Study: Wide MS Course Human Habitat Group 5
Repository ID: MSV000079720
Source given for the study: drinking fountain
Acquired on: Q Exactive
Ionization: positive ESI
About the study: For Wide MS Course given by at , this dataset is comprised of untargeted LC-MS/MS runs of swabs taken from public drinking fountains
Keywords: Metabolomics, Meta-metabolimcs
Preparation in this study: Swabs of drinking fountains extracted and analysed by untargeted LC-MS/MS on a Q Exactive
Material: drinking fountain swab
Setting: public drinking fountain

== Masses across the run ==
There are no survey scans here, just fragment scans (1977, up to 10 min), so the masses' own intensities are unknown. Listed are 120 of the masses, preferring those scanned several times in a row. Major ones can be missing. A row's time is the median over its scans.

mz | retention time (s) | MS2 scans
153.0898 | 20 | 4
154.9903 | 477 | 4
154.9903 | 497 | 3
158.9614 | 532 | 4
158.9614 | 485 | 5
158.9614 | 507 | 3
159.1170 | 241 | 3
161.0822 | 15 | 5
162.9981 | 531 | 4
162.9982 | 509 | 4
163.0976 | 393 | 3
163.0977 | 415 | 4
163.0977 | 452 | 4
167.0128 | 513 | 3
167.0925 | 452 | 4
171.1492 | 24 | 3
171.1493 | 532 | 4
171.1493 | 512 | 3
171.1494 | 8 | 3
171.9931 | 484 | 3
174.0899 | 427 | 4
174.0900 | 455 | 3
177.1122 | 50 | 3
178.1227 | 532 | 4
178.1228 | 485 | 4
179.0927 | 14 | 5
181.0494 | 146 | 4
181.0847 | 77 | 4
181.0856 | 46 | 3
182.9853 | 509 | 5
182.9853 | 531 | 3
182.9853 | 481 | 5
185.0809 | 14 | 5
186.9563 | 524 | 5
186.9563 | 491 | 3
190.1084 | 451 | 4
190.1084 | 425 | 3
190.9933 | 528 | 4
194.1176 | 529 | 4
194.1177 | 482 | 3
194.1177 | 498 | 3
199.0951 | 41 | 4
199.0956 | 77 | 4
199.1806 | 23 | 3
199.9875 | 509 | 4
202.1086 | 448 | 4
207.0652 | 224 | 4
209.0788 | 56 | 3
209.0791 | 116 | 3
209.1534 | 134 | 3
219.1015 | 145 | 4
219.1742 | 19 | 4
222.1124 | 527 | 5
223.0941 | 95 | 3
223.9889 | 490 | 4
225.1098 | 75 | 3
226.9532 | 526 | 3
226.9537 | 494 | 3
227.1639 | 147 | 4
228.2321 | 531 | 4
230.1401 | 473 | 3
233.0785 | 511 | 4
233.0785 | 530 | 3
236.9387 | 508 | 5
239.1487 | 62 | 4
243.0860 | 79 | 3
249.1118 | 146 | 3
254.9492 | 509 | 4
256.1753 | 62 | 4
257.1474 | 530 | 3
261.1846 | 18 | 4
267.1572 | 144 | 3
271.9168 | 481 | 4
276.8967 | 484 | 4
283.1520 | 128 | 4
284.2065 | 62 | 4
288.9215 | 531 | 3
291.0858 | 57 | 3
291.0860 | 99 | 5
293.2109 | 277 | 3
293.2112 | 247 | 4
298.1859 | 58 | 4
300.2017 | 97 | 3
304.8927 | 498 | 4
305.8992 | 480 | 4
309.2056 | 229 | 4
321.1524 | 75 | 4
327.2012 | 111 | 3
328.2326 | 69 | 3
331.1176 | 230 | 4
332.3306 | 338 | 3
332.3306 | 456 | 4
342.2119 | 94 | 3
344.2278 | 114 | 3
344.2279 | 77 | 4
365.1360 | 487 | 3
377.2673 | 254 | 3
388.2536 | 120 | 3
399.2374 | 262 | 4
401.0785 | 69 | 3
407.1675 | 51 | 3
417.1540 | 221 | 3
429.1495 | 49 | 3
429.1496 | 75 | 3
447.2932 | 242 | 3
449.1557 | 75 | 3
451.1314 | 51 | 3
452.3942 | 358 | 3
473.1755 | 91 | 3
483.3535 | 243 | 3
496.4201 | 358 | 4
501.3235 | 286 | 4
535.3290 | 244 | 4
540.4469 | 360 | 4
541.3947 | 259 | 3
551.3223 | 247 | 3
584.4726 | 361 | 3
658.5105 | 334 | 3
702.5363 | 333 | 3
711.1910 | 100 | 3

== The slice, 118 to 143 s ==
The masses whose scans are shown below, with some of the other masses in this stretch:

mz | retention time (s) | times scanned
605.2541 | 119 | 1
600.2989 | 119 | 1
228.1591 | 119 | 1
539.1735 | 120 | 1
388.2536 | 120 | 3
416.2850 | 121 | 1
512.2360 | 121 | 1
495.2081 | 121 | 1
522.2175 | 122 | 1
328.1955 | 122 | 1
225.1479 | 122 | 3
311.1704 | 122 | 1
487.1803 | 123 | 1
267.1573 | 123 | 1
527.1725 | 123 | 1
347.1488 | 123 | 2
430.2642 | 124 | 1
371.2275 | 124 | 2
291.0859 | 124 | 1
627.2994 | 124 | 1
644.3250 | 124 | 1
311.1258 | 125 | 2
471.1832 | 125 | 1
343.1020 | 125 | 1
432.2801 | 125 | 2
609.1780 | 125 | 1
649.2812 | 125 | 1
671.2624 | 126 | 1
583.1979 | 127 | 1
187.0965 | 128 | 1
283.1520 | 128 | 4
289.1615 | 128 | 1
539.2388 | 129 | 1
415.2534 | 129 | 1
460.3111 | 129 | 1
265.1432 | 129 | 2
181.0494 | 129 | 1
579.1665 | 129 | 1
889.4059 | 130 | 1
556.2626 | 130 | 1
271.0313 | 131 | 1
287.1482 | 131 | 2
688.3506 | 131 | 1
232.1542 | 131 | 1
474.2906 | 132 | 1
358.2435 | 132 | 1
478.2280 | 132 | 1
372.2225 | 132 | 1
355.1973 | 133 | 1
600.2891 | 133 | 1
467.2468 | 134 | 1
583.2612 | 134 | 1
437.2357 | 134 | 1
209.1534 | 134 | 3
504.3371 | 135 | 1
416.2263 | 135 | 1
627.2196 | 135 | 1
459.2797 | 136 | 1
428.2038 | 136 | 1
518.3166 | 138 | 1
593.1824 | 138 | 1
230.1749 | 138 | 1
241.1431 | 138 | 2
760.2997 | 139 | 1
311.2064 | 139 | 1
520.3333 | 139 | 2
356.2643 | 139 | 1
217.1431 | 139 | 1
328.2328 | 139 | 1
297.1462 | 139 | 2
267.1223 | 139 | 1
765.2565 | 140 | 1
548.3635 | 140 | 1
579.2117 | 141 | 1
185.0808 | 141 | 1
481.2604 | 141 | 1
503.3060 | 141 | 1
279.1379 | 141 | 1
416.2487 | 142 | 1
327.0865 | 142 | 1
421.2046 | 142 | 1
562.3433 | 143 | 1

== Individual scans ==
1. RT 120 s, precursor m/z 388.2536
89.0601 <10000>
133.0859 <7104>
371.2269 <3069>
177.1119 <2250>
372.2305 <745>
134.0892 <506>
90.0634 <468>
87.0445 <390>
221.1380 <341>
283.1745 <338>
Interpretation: Octaethylene glycol, OCCOCCOCCOCCOCCOCCOCCOCCO; C16H34O9, [M+NH4]+. No standard was run. (p = 0.91). Likely class: Organooxygen compounds.
Chance of each structure for C16H34O9 [M+NH4]+:
  Octaethylene glycol, OCCOCCOCCOCCOCCOCCOCCOCCO, p=0.91
  something else, p=0.09
Peak formulas, by exact mass:
  m/z 371.2269 C16H35O9+ (NH3 lost)
  m/z 89.0601 C4H9O2+ (piece *CCOCCO)

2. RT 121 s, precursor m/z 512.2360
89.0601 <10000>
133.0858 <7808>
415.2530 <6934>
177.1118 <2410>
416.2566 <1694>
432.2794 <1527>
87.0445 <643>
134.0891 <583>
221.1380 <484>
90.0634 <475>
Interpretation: [M+NH4]+ of C18H38O13S, probably O=S(=O)(O)OCCOCCOCCOCCOCCOCCOCCOCCOCCO. (p = 0.71). Likely class: Organic sulfuric acids and derivatives.
Chance of each structure for C18H38O13S [M+NH4]+:
  O=S(=O)(O)OCCOCCOCCOCCOCCOCCOCCOCCOCCO, p=0.71
  something else, p=0.29
Peak formulas, by exact mass:
  m/z 415.2530 C18H39O10+ (piece *OCCOCCOCCOCCOCCOCCOCCOCCOCCO)
  m/z 221.1380 C10H21O5+ (piece *CCOCCOCCOCCOCCO)
  m/z 89.0601 C4H9O2+ (piece *CCOCCO)
  m/z 87.0445 C4H7O2+

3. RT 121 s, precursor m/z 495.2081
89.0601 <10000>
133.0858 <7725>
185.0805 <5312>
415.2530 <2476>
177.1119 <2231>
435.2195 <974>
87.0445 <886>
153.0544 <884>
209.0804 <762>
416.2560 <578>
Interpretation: Elutes with scan 2, and together they fit one molecule, C18H38O13S, as [M+NH4]+ there and [M+H]+ here. The ion is then C18H39O13S+.
Chance of each structure for C18H38O13S [M+H]+:
  O=S(=O)(O)OCCOCCOCCOCCOCCOCCOCCOCCOCCO, p=0.52
  something else, p=0.48
Peak formulas, by exact mass:
  m/z 415.2530 C18H39O10+ (SO3 lost)
  m/z 209.0804 C11H13O4+
  m/z 185.0805 C9H13O4+
  m/z 153.0544 C8H9O3+
  m/z 89.0601 C4H9O2+
  m/z 87.0445 C4H7O2+

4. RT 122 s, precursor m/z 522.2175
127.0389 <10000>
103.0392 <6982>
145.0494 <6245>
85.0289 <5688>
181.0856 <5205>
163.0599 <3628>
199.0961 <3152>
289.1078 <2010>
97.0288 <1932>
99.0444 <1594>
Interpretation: Ion C22H36NO13+, likely [M+NH4]+ of C22H32O13; structure open. (p = 0.99).
Peak formulas, by exact mass:
  m/z 199.0961 C10H15O4+
  m/z 181.0856 C10H13O3+
  m/z 163.0599 C6H11O5+
  m/z 145.0494 C6H9O4+
  m/z 127.0389 C6H7O3+
  m/z 103.0392 C4H7O3+
  m/z 99.0444 C5H7O2+
  m/z 97.0288 C5H5O2+
  m/z 85.0289 C4H5O2+

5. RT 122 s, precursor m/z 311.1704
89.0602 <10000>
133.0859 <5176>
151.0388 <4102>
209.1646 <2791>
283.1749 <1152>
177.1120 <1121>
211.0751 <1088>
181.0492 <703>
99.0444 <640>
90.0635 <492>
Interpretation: Neutral losses: CO to 283.1749. By mass alone: 99.0444 C5H7O2+, 89.0602 C4H9O2+. Possible markers: 89.0602 (polyethylene glycol unit). Tentative formulas, best first: C14H23N4O4+ 0.12. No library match.

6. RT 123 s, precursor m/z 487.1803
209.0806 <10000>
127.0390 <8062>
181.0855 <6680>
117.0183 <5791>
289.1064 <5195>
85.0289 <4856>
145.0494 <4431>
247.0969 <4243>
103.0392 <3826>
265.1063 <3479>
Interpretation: Comes out with scan 4, and the two masses fit one molecule, C22H32O13, as [M+NH4]+ there and [M+H-H2O]+ here. So this ion is probably C22H31O12+.
Peak formulas, by exact mass:
  m/z 289.1064 C16H17O5+ (C6H14O7 lost)
  m/z 265.1063 C14H17O5+
  m/z 247.0969 C14H15O4+
  m/z 209.0806 C11H13O4+
  m/z 181.0855 C10H13O3+
  m/z 145.0494 C6H9O4+
  m/z 127.0390 C6H7O3+
  m/z 117.0183 C4H5O4+
  m/z 103.0392 C4H7O3+
  m/z 85.0289 C4H5O2+

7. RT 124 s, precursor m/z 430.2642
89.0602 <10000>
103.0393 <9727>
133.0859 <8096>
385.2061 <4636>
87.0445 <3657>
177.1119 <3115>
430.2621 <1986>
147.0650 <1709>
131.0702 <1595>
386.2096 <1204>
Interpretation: Ion C18H40NO10+, likely [M+NH4]+ of C18H36O10; structure open. (p = 0.93).
Chance of each structure for C18H36O10 [M+NH4]+:
  CCOC(=O)COCCOCCOCCOCCOCCOCCOCCO, p=0.35
  COC(=O)CCOCCOCCOCCOCCOCCOCCOCCO, p=0.13
  something else, p=0.52
Peak formulas, by exact mass:
  m/z 430.2621 C18H40NO10+ precursor
  m/z 385.2061 C16H33O10+ (C2H7N lost)
  m/z 147.0650 C6H11O4+
  m/z 131.0702 C6H11O3+
  m/z 103.0393 C4H7O3+
  m/z 89.0602 C4H9O2+
  m/z 87.0445 C4H7O2+

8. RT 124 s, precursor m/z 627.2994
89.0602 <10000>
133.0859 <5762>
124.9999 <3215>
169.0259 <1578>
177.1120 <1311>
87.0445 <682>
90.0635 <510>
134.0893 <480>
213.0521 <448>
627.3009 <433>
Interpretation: Ion C24H52O16P+, likely [M+H]+ of C24H51O16P; structure open. (p = 0.88). Likely class: Organic phosphoric acids and derivatives.
Chance of each structure for C24H51O16P [M+H]+:
  O=P(O)(OCCOCCOCCOCCOCCOCCO)OCCOCCOCCOCCOCCOCCO (in silico), p=0.07
  O=P(O)(O)OCCOCCOCCOCCOCCOCCOCCOCCOCCOCCOCCOCCO (in silico), p=0.07
  something else, p=0.86
Peak formulas, by exact mass:
  m/z 627.3009 C24H52O16P+ precursor
  m/z 213.0521 C6H14O6P+
  m/z 169.0259 C4H10O5P+
  m/z 124.9999 C2H6O4P+
  m/z 89.0602 C4H9O2+
  m/z 87.0445 C4H7O2+

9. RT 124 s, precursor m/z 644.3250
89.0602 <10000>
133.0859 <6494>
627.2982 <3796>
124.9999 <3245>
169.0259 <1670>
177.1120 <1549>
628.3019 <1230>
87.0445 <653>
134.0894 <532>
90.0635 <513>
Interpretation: Comes out with scan 8, and together they fit one molecule, C24H51O16P, as [M+H]+ there and [M+NH4]+ here. The ion is then C24H55NO16P+.
Peak formulas, by exact mass:
  m/z 627.2982 C24H52O16P+ (NH3 lost)
  m/z 169.0259 C4H10O5P+
  m/z 89.0602 C4H9O2+
  m/z 87.0445 C4H7O2+

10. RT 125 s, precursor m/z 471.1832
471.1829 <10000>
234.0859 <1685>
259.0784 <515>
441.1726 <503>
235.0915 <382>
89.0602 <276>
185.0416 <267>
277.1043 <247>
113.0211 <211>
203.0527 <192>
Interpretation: Ion C20H32NaO11+, likely [M+Na]+ of C20H32O11; structure open. (p = 0.96). Likely class: Benzene and substituted derivatives.
Chance of each structure for C20H32O11 [M+Na]+:
  COc1cc(CCCO)cc(OC)c1OC(CO)COC1OC(CO)C(O)C(O)C1O (in silico), p=0.19
  COc1cc(OC(CO)COC2OC(CO)C(O)C(O)C2O)c(OC)cc1CCCO, p=0.13
  something else, p=0.68
Peak formulas, by exact mass:
  m/z 471.1829 C20H32NaO11+ precursor
  m/z 441.1726 C19H30NaO10+ (CH2O lost)
  m/z 277.1043 C13H18NaO5+ (C7H14O6 lost)
  m/z 259.0784 C9H16NaO7+
  m/z 234.0859 C11H15NaO4+•
  m/z 203.0527 C6H12NaO6+
  m/z 185.0416 C6H10NaO5+
  m/z 113.0211 C3H6NaO3+
  m/z 89.0602 C4H9O2+

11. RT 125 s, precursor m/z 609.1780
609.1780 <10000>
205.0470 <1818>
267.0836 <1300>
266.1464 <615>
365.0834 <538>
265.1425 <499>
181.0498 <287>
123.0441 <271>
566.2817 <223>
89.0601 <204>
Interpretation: Ion C26H34NaO15+, likely [M+Na]+ of C26H34O15; structure open. (p = 0.95). Likely class: Tannins.
Chance of each structure for C26H34O15 [M+Na]+:
  COc1cc(C(=O)OCC2OC(OC(CO)C(O)c3cc(OC)c(O)c(OC)c3)C(O)C(O)C2O)cc(OC)c1O, p=0.31
  COc1cc(C(=O)OCC2OC(Oc3c(OC)cc(C(O)C(O)CO)cc3OC)C(O)C(O)C2O)cc(OC)c1O (in silico), p=0.11
  something else, p=0.58
Peak formulas, by exact mass:
  m/z 609.1780 C26H34NaO15+ precursor
  m/z 365.0834 C15H18NaO9+
  m/z 267.0836 C11H16NaO6+
  m/z 265.1425 C15H21O4+
  m/z 205.0470 C9H10NaO4+
  m/z 181.0498 C9H9O4+
  m/z 123.0441 C7H7O2+
  m/z 89.0601 C4H9O2+

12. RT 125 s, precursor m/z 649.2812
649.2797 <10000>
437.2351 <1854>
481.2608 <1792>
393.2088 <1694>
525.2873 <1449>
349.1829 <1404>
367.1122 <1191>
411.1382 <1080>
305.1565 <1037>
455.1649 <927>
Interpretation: Comes out with scan 8, and the two masses fit one molecule, C24H51O16P, as [M+H]+ there and [M+Na]+ here. That would make the ion C24H51NaO16P+.
Peak formulas, by exact mass:
  m/z 649.2797 C24H51NaO16P+ precursor
  m/z 525.2873 C22H46NaO12+ (C2H5O4P lost)
  m/z 481.2608 C20H42NaO11+ (C4H9O5P lost)
  m/z 455.1649 C16H33NaO11P+ (C8H18O5 lost)
  m/z 437.2351 C18H38NaO10+
  m/z 411.1382 C14H29NaO10P+
  m/z 393.2088 C16H34NaO9+
  m/z 367.1122 C12H25NaO9P+
  m/z 349.1829 C14H30NaO8+
  m/z 305.1565 C12H26NaO7+

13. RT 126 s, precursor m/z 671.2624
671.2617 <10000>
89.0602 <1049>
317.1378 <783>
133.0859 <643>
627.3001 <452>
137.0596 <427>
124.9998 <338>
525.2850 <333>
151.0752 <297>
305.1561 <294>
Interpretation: Appears at about the same time as scan 8, and together they fit one molecule, C24H51O16P, as [M+H]+ there and [M+2Na-H]+ here. From this scan alone: By mass alone: 89.0602 C4H9O2+. Possible markers: 89.0602 (polyethylene glycol unit). No formula scored well. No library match.

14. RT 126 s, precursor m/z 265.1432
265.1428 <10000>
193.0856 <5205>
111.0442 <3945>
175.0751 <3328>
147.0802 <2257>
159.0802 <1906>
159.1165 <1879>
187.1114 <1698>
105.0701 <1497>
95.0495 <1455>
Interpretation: The ion is C15H21O4+. (p = 1.00).
Peak formulas, by exact mass:
  m/z 265.1428 C15H21O4+ precursor
  m/z 193.0856 C11H13O3+ (C4H8O lost)
  m/z 187.1114 C13H15O+ (C2H6O3 lost)
  m/z 175.0751 C11H11O2+ (C4H10O2 lost)
  m/z 159.1165 C12H15+ (C3H6O4 lost)
  m/z 159.0802 C11H11O+ (C4H10O3 lost)
  m/z 147.0802 C10H11O+ (C5H10O3 lost)
  m/z 111.0442 C6H7O2+ (C9H14O2 lost)
  m/z 105.0701 C8H9+ (C7H12O4 lost)
  m/z 95.0495 C6H7O+ (C9H14O3 lost)

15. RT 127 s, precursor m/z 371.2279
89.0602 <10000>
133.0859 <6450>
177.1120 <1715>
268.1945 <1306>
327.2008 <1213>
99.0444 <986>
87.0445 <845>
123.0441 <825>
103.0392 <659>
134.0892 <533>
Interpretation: Appears at about the same time as scan 1, and together they fit one molecule, C16H34O9, as [M+NH4]+ there and [M+H]+ here. The ion is then C16H35O9+.
Peak formulas, by exact mass:
  m/z 327.2008 C14H31O8+ (C2H4O lost)
  m/z 123.0441 C7H7O2+
  m/z 103.0392 C4H7O3+
  m/z 99.0444 C5H7O2+
  m/z 89.0602 C4H9O2+
  m/z 87.0445 C4H7O2+

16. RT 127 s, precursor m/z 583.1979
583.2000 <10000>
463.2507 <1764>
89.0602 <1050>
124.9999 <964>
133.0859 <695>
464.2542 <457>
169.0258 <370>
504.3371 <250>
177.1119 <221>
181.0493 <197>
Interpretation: By mass alone: 89.0602 C4H9O2+. Possible markers: 89.0602 (polyethylene glycol unit). No formula scored well. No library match.

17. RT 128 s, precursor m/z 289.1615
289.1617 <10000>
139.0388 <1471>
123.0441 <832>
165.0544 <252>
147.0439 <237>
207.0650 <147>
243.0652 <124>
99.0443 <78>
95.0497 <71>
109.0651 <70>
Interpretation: Best ion formula, uncertain: C10H21N6O4+. The call may need more than this one scan. (p = 0.57).
Chance of each structure for C10H20N6O4 [M+H]+:
  COCN(CO)c1nc(N)nc(N(COC)COC)n1, p=0.27
  COCNc1nc(NCOC)nc(N(CO)COC)n1, p=0.07
  something else, p=0.66
Peak formulas, by exact mass:
  m/z 289.1617 C10H21N6O4+ precursor
  m/z 99.0443 C5H7O2+ (C5H14N6O2 lost)
  m/z 95.0497 C6H7O+ (C4H14N6O3 lost)

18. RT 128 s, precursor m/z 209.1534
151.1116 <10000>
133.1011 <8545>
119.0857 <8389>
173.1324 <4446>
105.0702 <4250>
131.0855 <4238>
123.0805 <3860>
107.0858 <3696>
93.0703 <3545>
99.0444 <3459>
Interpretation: The ion is C13H21O2+. (p = 1.00).
Peak formulas, by exact mass:
  m/z 173.1324 C13H17+ (2 H2O lost)
  m/z 151.1116 C10H15O+ (C3H6O lost)
  m/z 131.0855 C10H11+
  m/z 123.0805 C8H11O+ (C5H10O lost)
  m/z 119.0857 C9H11+ (C4H10O2 lost)
  m/z 107.0858 C8H11+ (C5H10O2 lost)
  m/z 105.0702 C8H9+ (C5H12O2 lost)
  m/z 99.0444 C5H7O2+ (C8H14 lost)
  m/z 93.0703 C7H9+ (C6H12O2 lost)

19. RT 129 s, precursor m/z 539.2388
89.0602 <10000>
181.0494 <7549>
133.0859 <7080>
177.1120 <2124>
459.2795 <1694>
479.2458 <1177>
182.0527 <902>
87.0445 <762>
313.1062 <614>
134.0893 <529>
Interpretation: By mass alone: 89.0602 C4H9O2+, 87.0445 C4H7O2+. Possible markers: 89.0602 (polyethylene glycol unit). Tentative formulas, best first: C29H35N2O8+ 0.14. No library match.

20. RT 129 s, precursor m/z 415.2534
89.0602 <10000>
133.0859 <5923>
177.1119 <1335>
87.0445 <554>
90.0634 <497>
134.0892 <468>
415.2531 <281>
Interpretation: Tentative: Nonaethylene glycol (C18H38O10, [M+H]+), OCCOCCOCCOCCOCCOCCOCCOCCOCCO, or a close isomer. Compound class: Organic oxygen compounds / Organooxygen compounds.
Peak formulas, by exact mass:
  m/z 415.2531 C18H39O10+ precursor
  m/z 89.0602 C4H9O2+
  m/z 87.0445 C4H7O2+

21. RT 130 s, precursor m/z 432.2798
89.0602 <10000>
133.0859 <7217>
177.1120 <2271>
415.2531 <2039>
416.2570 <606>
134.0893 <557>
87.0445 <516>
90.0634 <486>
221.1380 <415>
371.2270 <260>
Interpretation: Comes out with scan 20, and together they fit one molecule, C18H38O10, as [M+H]+ there and [M+NH4]+ here. [M+NH4]+ of C18H38O10, probably Nonaethylene glycol, OCCOCCOCCOCCOCCOCCOCCOCCOCCO. (p = 0.88). Likely class: Organooxygen compounds.
Chance of each structure for C18H38O10 [M+NH4]+:
  Nonaethylene glycol, OCCOCCOCCOCCOCCOCCOCCOCCOCCO, p=0.88
  something else, p=0.12
Peak formulas, by exact mass:
  m/z 415.2531 C18H39O10+ (NH3 lost)
  m/z 221.1380 C10H21O5+ (piece *CCOCCOCCOCCOCCO)
  m/z 89.0602 C4H9O2+ (piece *CCOCCO)
  m/z 87.0445 C4H7O2+

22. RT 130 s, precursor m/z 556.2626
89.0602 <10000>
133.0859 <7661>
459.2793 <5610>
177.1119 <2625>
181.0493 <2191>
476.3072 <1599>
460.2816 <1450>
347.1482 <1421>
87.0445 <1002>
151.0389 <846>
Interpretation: Tentatively O=S(=O)(O)OCCOCCOCCOCCOCCOCCOCCOCCOCCOCCO (C20H42O14S, [M+NH4]+). (p = 0.61).
Chance of each structure for C20H42O14S [M+NH4]+:
  O=S(=O)(O)OCCOCCOCCOCCOCCOCCOCCOCCOCCOCCO, p=0.61
  something else, p=0.39
Peak formulas, by exact mass:
  m/z 459.2793 C20H43O11+ (H3NO3S lost)
  m/z 181.0493 C9H9O4+
  m/z 151.0389 C8H7O3+
  m/z 89.0602 C4H9O2+
  m/z 87.0445 C4H7O2+

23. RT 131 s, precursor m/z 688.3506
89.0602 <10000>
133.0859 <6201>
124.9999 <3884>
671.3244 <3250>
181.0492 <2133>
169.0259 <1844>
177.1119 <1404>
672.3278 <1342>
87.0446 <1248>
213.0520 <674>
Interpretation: Level 4: C26H55O17P | [M+NH4]+.
Peak formulas, by exact mass:
  m/z 671.3244 C26H56O17P+ (NH3 lost)
  m/z 213.0520 C6H14O6P+
  m/z 181.0492 C9H9O4+
  m/z 169.0259 C4H10O5P+
  m/z 124.9999 C2H6O4P+
  m/z 89.0602 C4H9O2+
  m/z 87.0446 C4H7O2+

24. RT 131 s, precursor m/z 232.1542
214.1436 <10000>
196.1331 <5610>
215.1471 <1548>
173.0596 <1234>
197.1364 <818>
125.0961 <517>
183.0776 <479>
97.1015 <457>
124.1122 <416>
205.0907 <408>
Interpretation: The ion is C11H22NO4+. (p = 1.00).
Peak formulas, by exact mass:
  m/z 214.1436 C11H20NO3+ (H2O lost)
  m/z 196.1331 C11H18NO2+ (2 H2O lost)
  m/z 125.0961 C8H13O+ (C3H9NO3 lost)
  m/z 124.1122 C8H14N+ (C3H8O4 lost)
  m/z 97.1015 C7H13+ (C4H9NO4 lost)

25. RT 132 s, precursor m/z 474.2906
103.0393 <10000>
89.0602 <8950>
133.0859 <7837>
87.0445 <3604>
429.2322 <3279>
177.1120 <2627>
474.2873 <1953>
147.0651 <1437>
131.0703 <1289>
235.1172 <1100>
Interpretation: Ion C20H44NO11+, likely [M+NH4]+ of C20H40O11; structure open. (p = 0.97).
Chance of each structure for C20H40O11 [M+NH4]+:
  CCOC(=O)COCCOCCOCCOCCOCCOCCOCCOCCO (in silico), p=0.19
  something else, p=0.81
Peak formulas, by exact mass:
  m/z 474.2873 C20H44NO11+ precursor
  m/z 429.2322 C18H37O11+ (C2H7N lost)
  m/z 235.1172 C10H19O6+
  m/z 147.0651 C6H11O4+
  m/z 131.0703 C6H11O3+
  m/z 103.0393 C4H7O3+
  m/z 89.0602 C4H9O2+
  m/z 87.0445 C4H7O2+

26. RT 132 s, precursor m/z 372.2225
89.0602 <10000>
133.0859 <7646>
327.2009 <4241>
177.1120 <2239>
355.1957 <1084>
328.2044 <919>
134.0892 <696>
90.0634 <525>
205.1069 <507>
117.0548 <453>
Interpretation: Ion C15H34NO9+, likely [M+NH4]+ of C15H30O9; structure open. (p = 0.94). Likely class: Carboxylic acids and derivatives.
Chance of each structure for C15H30O9 [M+NH4]+:
  O=COCCOCCOCCOCCOCCOCCOCCO (in silico), p=0.22
  O=C(O)CCOCCOCCOCCOCCOCCOCCO, p=0.05
  something else, p=0.73
Peak formulas, by exact mass:
  m/z 355.1957 C15H31O9+ (NH3 lost)
  m/z 327.2009 C14H31O8+ (CH3NO lost)
  m/z 117.0548 C5H9O3+
  m/z 89.0602 C4H9O2+

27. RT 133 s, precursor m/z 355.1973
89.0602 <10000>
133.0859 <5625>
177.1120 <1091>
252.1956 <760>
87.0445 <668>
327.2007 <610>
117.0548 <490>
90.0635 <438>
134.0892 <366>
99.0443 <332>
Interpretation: Elutes with scan 26, and together they fit one molecule, C15H30O9, as [M+NH4]+ there and [M+H]+ here. That would make the ion C15H31O9+.
Peak formulas, by exact mass:
  m/z 327.2007 C14H31O8+ (CO lost)
  m/z 117.0548 C5H9O3+
  m/z 89.0602 C4H9O2+
  m/z 87.0445 C4H7O2+

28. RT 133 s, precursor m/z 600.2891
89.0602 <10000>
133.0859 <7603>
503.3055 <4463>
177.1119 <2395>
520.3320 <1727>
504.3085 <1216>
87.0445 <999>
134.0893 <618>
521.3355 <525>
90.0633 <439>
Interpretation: Tentatively O=S(=O)(O)OCCOCCOCCOCCOCCOCCOCCOCCOCCOCCOCCO (C22H46O15S, [M+NH4]+). (p = 0.66).
Chance of each structure for C22H46O15S [M+NH4]+:
  O=S(=O)(O)OCCOCCOCCOCCOCCOCCOCCOCCOCCOCCOCCO, p=0.66
  something else, p=0.34
Peak formulas, by exact mass:
  m/z 503.3055 C22H47O12+ (H3NO3S lost)
  m/z 89.0602 C4H9O2+
  m/z 87.0445 C4H7O2+

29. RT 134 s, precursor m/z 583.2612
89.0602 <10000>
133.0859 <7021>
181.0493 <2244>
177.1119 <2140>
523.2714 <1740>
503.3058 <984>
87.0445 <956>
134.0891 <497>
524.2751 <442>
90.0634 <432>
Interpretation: Comes out with scan 28, and the two masses fit one molecule, C22H46O15S, as [M+NH4]+ there and [M+H]+ here. That would make the ion C22H47O15S+.
Chance of each structure for C22H46O15S [M+H]+:
  O=S(=O)(O)OCCOCCOCCOCCOCCOCCOCCOCCOCCOCCOCCO, p=0.51
  something else, p=0.49
Peak formulas, by exact mass:
  m/z 503.3058 C22H47O12+ (SO3 lost)
  m/z 181.0493 C9H9O4+
  m/z 89.0602 C4H9O2+
  m/z 87.0445 C4H7O2+

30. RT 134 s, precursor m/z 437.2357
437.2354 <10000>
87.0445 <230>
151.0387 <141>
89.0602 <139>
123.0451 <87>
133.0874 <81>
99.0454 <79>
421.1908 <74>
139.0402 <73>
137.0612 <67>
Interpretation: The ion is C18H38NaO10+. Another ion of the same compound would help confirm this.

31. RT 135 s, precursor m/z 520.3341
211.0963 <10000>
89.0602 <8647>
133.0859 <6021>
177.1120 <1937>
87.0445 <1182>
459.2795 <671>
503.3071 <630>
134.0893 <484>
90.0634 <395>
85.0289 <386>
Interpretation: The ion is C22H50NO12+. (p = 0.98). Likely class: Organooxygen compounds.
Peak formulas, by exact mass:
  m/z 503.3071 C22H47O12+ (NH3 lost)
  m/z 459.2795 C20H43O11+ (C2H7NO lost)
  m/z 211.0963 C11H15O4+
  m/z 89.0602 C4H9O2+
  m/z 87.0445 C4H7O2+

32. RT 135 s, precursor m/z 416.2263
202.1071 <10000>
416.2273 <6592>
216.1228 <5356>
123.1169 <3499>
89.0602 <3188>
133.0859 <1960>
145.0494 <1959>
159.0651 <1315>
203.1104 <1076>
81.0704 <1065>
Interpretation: Ion C20H34NO8+, likely [M+H]+ of C20H33NO8; structure open. (p = 0.95).
Peak formulas, by exact mass:
  m/z 416.2273 C20H34NO8+ precursor
  m/z 216.1228 C10H18NO4+
  m/z 202.1071 C9H16NO4+
  m/z 159.0651 C7H11O4+
  m/z 145.0494 C6H9O4+
  m/z 123.1169 C9H15+
  m/z 89.0602 C4H9O2+
  m/z 81.0704 C6H9+

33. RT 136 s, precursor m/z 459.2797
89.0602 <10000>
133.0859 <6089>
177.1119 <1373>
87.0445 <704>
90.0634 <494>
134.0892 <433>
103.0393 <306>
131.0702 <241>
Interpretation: Tentative: decaethylene glycol (C20H42O11, [M+H]+), OCCOCCOCCOCCOCCOCCOCCOCCOCCOCCO, or a close isomer. Compound class: Organooxygen compounds.
Peak formulas, by exact mass:
  m/z 131.0702 C6H11O3+
  m/z 89.0602 C4H9O2+
  m/z 87.0445 C4H7O2+

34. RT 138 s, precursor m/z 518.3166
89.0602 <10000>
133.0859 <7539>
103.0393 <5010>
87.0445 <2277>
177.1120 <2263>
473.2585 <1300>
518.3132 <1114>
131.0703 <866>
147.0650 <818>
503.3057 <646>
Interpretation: Ion C22H48NO12+, likely [M+NH4]+ of C22H44O12; structure open. (p = 0.93). Likely class: Carboxylic acids and derivatives.
Chance of each structure for C22H44O12 [M+NH4]+:
  CCOC(=O)COCCOCCOCCOCCOCCOCCOCCOCCOCCO (in silico), p=0.20
  COC(=O)CCOCCOCCOCCOCCOCCOCCOCCOCCOCCO, p=0.03
  something else, p=0.77
Peak formulas, by exact mass:
  m/z 518.3132 C22H48NO12+ precursor
  m/z 473.2585 C20H41O12+ (C2H7N lost)
  m/z 147.0650 C6H11O4+
  m/z 131.0703 C6H11O3+
  m/z 103.0393 C4H7O3+
  m/z 89.0602 C4H9O2+
  m/z 87.0445 C4H7O2+

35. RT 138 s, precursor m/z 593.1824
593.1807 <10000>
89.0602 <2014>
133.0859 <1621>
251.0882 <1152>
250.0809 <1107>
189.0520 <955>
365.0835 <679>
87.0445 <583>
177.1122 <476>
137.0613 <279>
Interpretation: Ion C26H34NaO14+, likely [M+Na]+ of C26H34O14; structure open. (p = 0.92).
Chance of each structure for C26H34O14 [M+Na]+:
  COc1cc(C(=O)OCC2OC(Oc3c(OC)cc(CC(O)CO)cc3OC)C(O)C(O)C2O)cc(OC)c1O (in silico), p=0.13
  something else, p=0.87
Peak formulas, by exact mass:
  m/z 593.1807 C26H34NaO14+ precursor
  m/z 365.0835 C15H18NaO9+
  m/z 251.0882 C11H16NaO5+
  m/z 250.0809 C11H15NaO5+•
  m/z 189.0520 C9H10NaO3+
  m/z 89.0602 C4H9O2+
  m/z 87.0445 C4H7O2+

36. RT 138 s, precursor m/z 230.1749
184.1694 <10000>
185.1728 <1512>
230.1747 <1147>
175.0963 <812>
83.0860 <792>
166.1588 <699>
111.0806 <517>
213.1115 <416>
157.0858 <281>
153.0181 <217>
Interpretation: Ion C12H24NO3+, likely [M+H]+ of C12H23NO3; structure open. (p = 0.98). Likely class: Carboxylic acids and derivatives.
Peak formulas, by exact mass:
  m/z 230.1747 C12H24NO3+ precursor
  m/z 184.1694 C11H22NO+ (CH2O2 lost)
  m/z 166.1588 C11H20N+ (CH2O2 + H2O lost)
  m/z 111.0806 C7H11O+ (C5H13NO2 lost)
  m/z 83.0860 C6H11+ (C6H13NO3 lost)

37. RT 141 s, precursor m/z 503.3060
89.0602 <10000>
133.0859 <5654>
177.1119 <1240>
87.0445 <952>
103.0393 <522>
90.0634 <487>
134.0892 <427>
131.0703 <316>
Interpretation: [M+H]+, C22H46O12, OCCOCCOCCOCCOCCOCCOCCOCCOCCOCCOCCO, undecaethylene glycol [level 2]. (Organic oxygen compounds / Organooxygen compounds).
Peak formulas, by exact mass:
  m/z 131.0703 C6H11O3+
  m/z 89.0602 C4H9O2+ (piece *CCOCCO)
  m/z 87.0445 C4H7O2+

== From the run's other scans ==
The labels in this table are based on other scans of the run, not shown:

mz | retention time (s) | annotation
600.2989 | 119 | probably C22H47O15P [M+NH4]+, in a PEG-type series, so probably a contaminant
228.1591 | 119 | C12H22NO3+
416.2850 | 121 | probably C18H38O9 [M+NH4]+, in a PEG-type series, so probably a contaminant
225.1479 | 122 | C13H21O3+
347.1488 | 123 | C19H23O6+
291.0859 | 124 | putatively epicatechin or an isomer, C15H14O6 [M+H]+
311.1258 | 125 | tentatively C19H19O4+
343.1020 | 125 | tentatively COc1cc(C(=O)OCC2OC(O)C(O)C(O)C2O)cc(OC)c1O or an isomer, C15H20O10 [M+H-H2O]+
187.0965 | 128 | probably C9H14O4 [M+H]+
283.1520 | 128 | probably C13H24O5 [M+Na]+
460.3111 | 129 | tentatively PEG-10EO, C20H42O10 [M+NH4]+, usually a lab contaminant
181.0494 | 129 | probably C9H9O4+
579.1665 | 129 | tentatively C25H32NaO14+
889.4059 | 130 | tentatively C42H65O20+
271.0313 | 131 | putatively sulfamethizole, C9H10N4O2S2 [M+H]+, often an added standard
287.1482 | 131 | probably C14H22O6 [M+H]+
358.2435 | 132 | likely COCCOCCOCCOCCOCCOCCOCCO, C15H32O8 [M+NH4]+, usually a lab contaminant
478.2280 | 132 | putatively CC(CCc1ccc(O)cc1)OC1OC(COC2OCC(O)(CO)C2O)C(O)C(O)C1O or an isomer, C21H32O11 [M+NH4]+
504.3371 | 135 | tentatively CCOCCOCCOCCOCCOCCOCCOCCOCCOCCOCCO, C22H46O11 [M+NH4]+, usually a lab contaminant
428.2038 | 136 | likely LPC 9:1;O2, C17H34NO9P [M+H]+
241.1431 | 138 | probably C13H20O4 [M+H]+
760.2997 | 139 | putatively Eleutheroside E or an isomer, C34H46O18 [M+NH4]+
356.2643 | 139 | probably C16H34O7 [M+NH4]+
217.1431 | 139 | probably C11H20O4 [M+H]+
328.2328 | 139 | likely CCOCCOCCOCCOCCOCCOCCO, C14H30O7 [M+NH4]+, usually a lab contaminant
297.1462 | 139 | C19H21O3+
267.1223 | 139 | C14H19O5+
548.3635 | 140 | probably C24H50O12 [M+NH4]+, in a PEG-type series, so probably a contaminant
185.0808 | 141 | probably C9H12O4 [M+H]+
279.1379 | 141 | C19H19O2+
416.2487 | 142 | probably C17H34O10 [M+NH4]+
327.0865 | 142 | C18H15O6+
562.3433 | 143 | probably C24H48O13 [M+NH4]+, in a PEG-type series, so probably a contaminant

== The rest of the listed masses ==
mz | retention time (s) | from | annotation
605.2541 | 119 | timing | probably [M+Na]+ of the molecule that gives 600.2989 (C22H47O15P), in a PEG-type series, so probably a contaminant
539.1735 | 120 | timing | probably [M+2Na-H]+ of the molecule that gives 512.2360 (likely O=S(=O)(O)OCCOCCOCCOCCOCCOCCOCCOCCOCCO), usually a lab contaminant
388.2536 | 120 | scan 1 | Octaethylene glycol, C16H34O9 [M+NH4]+, usually a lab contaminant
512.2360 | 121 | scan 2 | likely O=S(=O)(O)OCCOCCOCCOCCOCCOCCOCCOCCOCCO, C18H38O13S [M+NH4]+, usually a lab contaminant
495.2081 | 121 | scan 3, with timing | probably [M+H]+ of the molecule that gives 512.2360 (likely O=S(=O)(O)OCCOCCOCCOCCOCCOCCOCCOCCOCCO), usually a lab contaminant
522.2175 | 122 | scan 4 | probably C22H32O13 [M+NH4]+
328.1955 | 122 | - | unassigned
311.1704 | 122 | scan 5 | unassigned
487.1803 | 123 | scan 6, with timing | probably [M+H-H2O]+ of the molecule that gives 522.2175 (C22H32O13)
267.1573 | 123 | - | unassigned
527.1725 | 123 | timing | probably [M+Na]+ of the molecule that gives 522.2175 (C22H32O13)
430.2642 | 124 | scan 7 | probably C18H36O10 [M+NH4]+, in a PEG-type series, so probably a contaminant
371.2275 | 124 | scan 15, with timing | probably [M+H]+ of the molecule that gives 388.2536 (Octaethylene glycol), usually a lab contaminant
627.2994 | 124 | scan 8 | probably C24H51O16P [M+H]+, in a PEG-type series, so probably a contaminant
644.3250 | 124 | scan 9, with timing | probably [M+NH4]+ of the molecule that gives 627.2994 (C24H51O16P), in a PEG-type series, so probably a contaminant
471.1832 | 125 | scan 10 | probably C20H32O11 [M+Na]+
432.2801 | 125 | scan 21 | likely Nonaethylene glycol, C18H38O10 [M+NH4]+, usually a lab contaminant
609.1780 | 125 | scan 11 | probably C26H34O15 [M+Na]+
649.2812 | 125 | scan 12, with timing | probably [M+Na]+ of the molecule that gives 627.2994 (C24H51O16P), in a PEG-type series, so probably a contaminant
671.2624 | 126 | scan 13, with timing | probably [M+2Na-H]+ of the molecule that gives 627.2994 (C24H51O16P), in a PEG-type series, so probably a contaminant
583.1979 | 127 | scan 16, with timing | probably [M+2Na-H]+ of the molecule that gives 556.2626 (tentatively O=S(=O)(O)OCCOCCOCCOCCOCCOCCOCCOCCOCCOCCO), usually a lab contaminant
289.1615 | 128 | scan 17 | tentatively C10H21N6O4+
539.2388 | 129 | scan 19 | unassigned
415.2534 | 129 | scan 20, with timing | probably [M+H]+ of the molecule that gives 432.2801 (likely Nonaethylene glycol), usually a lab contaminant
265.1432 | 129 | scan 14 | C15H21O4+
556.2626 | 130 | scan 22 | tentatively O=S(=O)(O)OCCOCCOCCOCCOCCOCCOCCOCCOCCOCCO, C20H42O14S [M+NH4]+, usually a lab contaminant
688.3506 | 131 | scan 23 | probably C26H55O17P [M+NH4]+, in a PEG-type series, so probably a contaminant
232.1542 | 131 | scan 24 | C11H22NO4+
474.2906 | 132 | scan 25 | probably C20H40O11 [M+NH4]+, in a PEG-type series, so probably a contaminant
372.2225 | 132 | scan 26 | probably C15H30O9 [M+NH4]+
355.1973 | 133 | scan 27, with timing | probably [M+H]+ of the molecule that gives 372.2225 (C15H30O9)
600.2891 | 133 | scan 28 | tentatively O=S(=O)(O)OCCOCCOCCOCCOCCOCCOCCOCCOCCOCCOCCO, C22H46O15S [M+NH4]+, usually a lab contaminant
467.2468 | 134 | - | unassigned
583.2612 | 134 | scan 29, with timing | probably [M+H]+ of the molecule that gives 600.2891 (tentatively O=S(=O)(O)OCCOCCOCCOCCOCCOCCOCCOCCOCCOCCOCCO), usually a lab contaminant
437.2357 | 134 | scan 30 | probably C18H38NaO10+
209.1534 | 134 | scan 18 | C13H21O2+
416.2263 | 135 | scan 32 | probably C20H33NO8 [M+H]+
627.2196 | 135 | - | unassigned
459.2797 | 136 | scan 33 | tentatively decaethylene glycol or an isomer, C20H42O11 [M+H]+, usually a lab contaminant
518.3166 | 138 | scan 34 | probably C22H44O12 [M+NH4]+, in a PEG-type series, so probably a contaminant
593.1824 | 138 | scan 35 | probably C26H34O14 [M+Na]+
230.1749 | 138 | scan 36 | probably C12H23NO3 [M+H]+
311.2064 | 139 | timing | probably [M+H]+ of the molecule that gives 328.2328 (likely CCOCCOCCOCCOCCOCCOCCO), usually a lab contaminant
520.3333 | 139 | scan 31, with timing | probably [M+NH4]+ of the molecule that gives 503.3060 (putatively undecaethylene glycol), usually a lab contaminant
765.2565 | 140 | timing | probably [M+Na]+ of the molecule that gives 760.2997 (putatively Eleutheroside E or an isomer)
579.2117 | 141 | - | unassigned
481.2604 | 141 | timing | probably [M+Na]+ of the molecule that gives 459.2797 (tentatively decaethylene glycol or an isomer), usually a lab contaminant
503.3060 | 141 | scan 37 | putatively undecaethylene glycol, C22H46O12 [M+H]+, usually a lab contaminant
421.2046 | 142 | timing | probably [M+Na]+ of the molecule that gives 416.2487 (C17H34O10)

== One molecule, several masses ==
- At 119 s, 2 masses probably come from one molecule, C22H47O15P, in a PEG-type series, so probably a contaminant: 600.2989 [M+NH4]+ and 605.2541 [M+Na]+.
- At 120 s, 2 masses probably come from one molecule, Octaethylene glycol (C16H34O9), usually a lab contaminant: 388.2536 [M+NH4]+ and 371.2275 [M+H]+.
- At 121 s, 3 masses probably come from one molecule, likely O=S(=O)(O)OCCOCCOCCOCCOCCOCCOCCOCCOCCO (C18H38O13S), usually a lab contaminant: 512.2360 [M+NH4]+, 495.2081 [M+H]+ and 539.1735 [M+2Na-H]+.
- At 122 s, 3 masses probably come from one molecule, C22H32O13: 522.2175 [M+NH4]+, 527.1725 [M+Na]+ and 487.1803 [M+H-H2O]+.
- At 124 s, 4 masses probably come from one molecule, C24H51O16P, in a PEG-type series, so probably a contaminant: 627.2994 [M+H]+, 649.2812 [M+Na]+, 644.3250 [M+NH4]+ and 671.2624 [M+2Na-H]+.
- At 125 s, 2 masses probably come from one molecule, likely Nonaethylene glycol (C18H38O10), usually a lab contaminant: 432.2801 [M+NH4]+ and 415.2534 [M+H]+.
- At 130 s, 2 masses probably come from one molecule, tentatively O=S(=O)(O)OCCOCCOCCOCCOCCOCCOCCOCCOCCOCCO (C20H42O14S), usually a lab contaminant: 556.2626 [M+NH4]+ and 583.1979 [M+2Na-H]+.
- At 132 s, 2 masses probably come from one molecule, C15H30O9: 372.2225 [M+NH4]+ and 355.1973 [M+H]+.
- At 133 s, 2 masses probably come from one molecule, tentatively O=S(=O)(O)OCCOCCOCCOCCOCCOCCOCCOCCOCCOCCOCCO (C22H46O15S), usually a lab contaminant: 600.2891 [M+NH4]+ and 583.2612 [M+H]+.
- At 136 s, 2 masses probably come from one molecule, tentatively decaethylene glycol or an isomer (C20H42O11), usually a lab contaminant: 459.2797 [M+H]+ and 481.2604 [M+Na]+.
- At 139 s, 2 masses probably come from one molecule, putatively Eleutheroside E or an isomer (C34H46O18): 760.2997 [M+NH4]+ and 765.2565 [M+Na]+.
- At 139 s, 2 masses probably come from one molecule, likely CCOCCOCCOCCOCCOCCOCCO (C14H30O7), usually a lab contaminant: 328.2328 [M+NH4]+ and 311.2064 [M+H]+.
- At 141 s, 2 masses probably come from one molecule, putatively undecaethylene glycol (C22H46O12), usually a lab contaminant: 503.3060 [M+H]+ and 520.3333 [M+NH4]+.
- At 142 s, 2 masses probably come from one molecule, C17H34O10: 416.2487 [M+NH4]+ and 421.2046 [M+Na]+.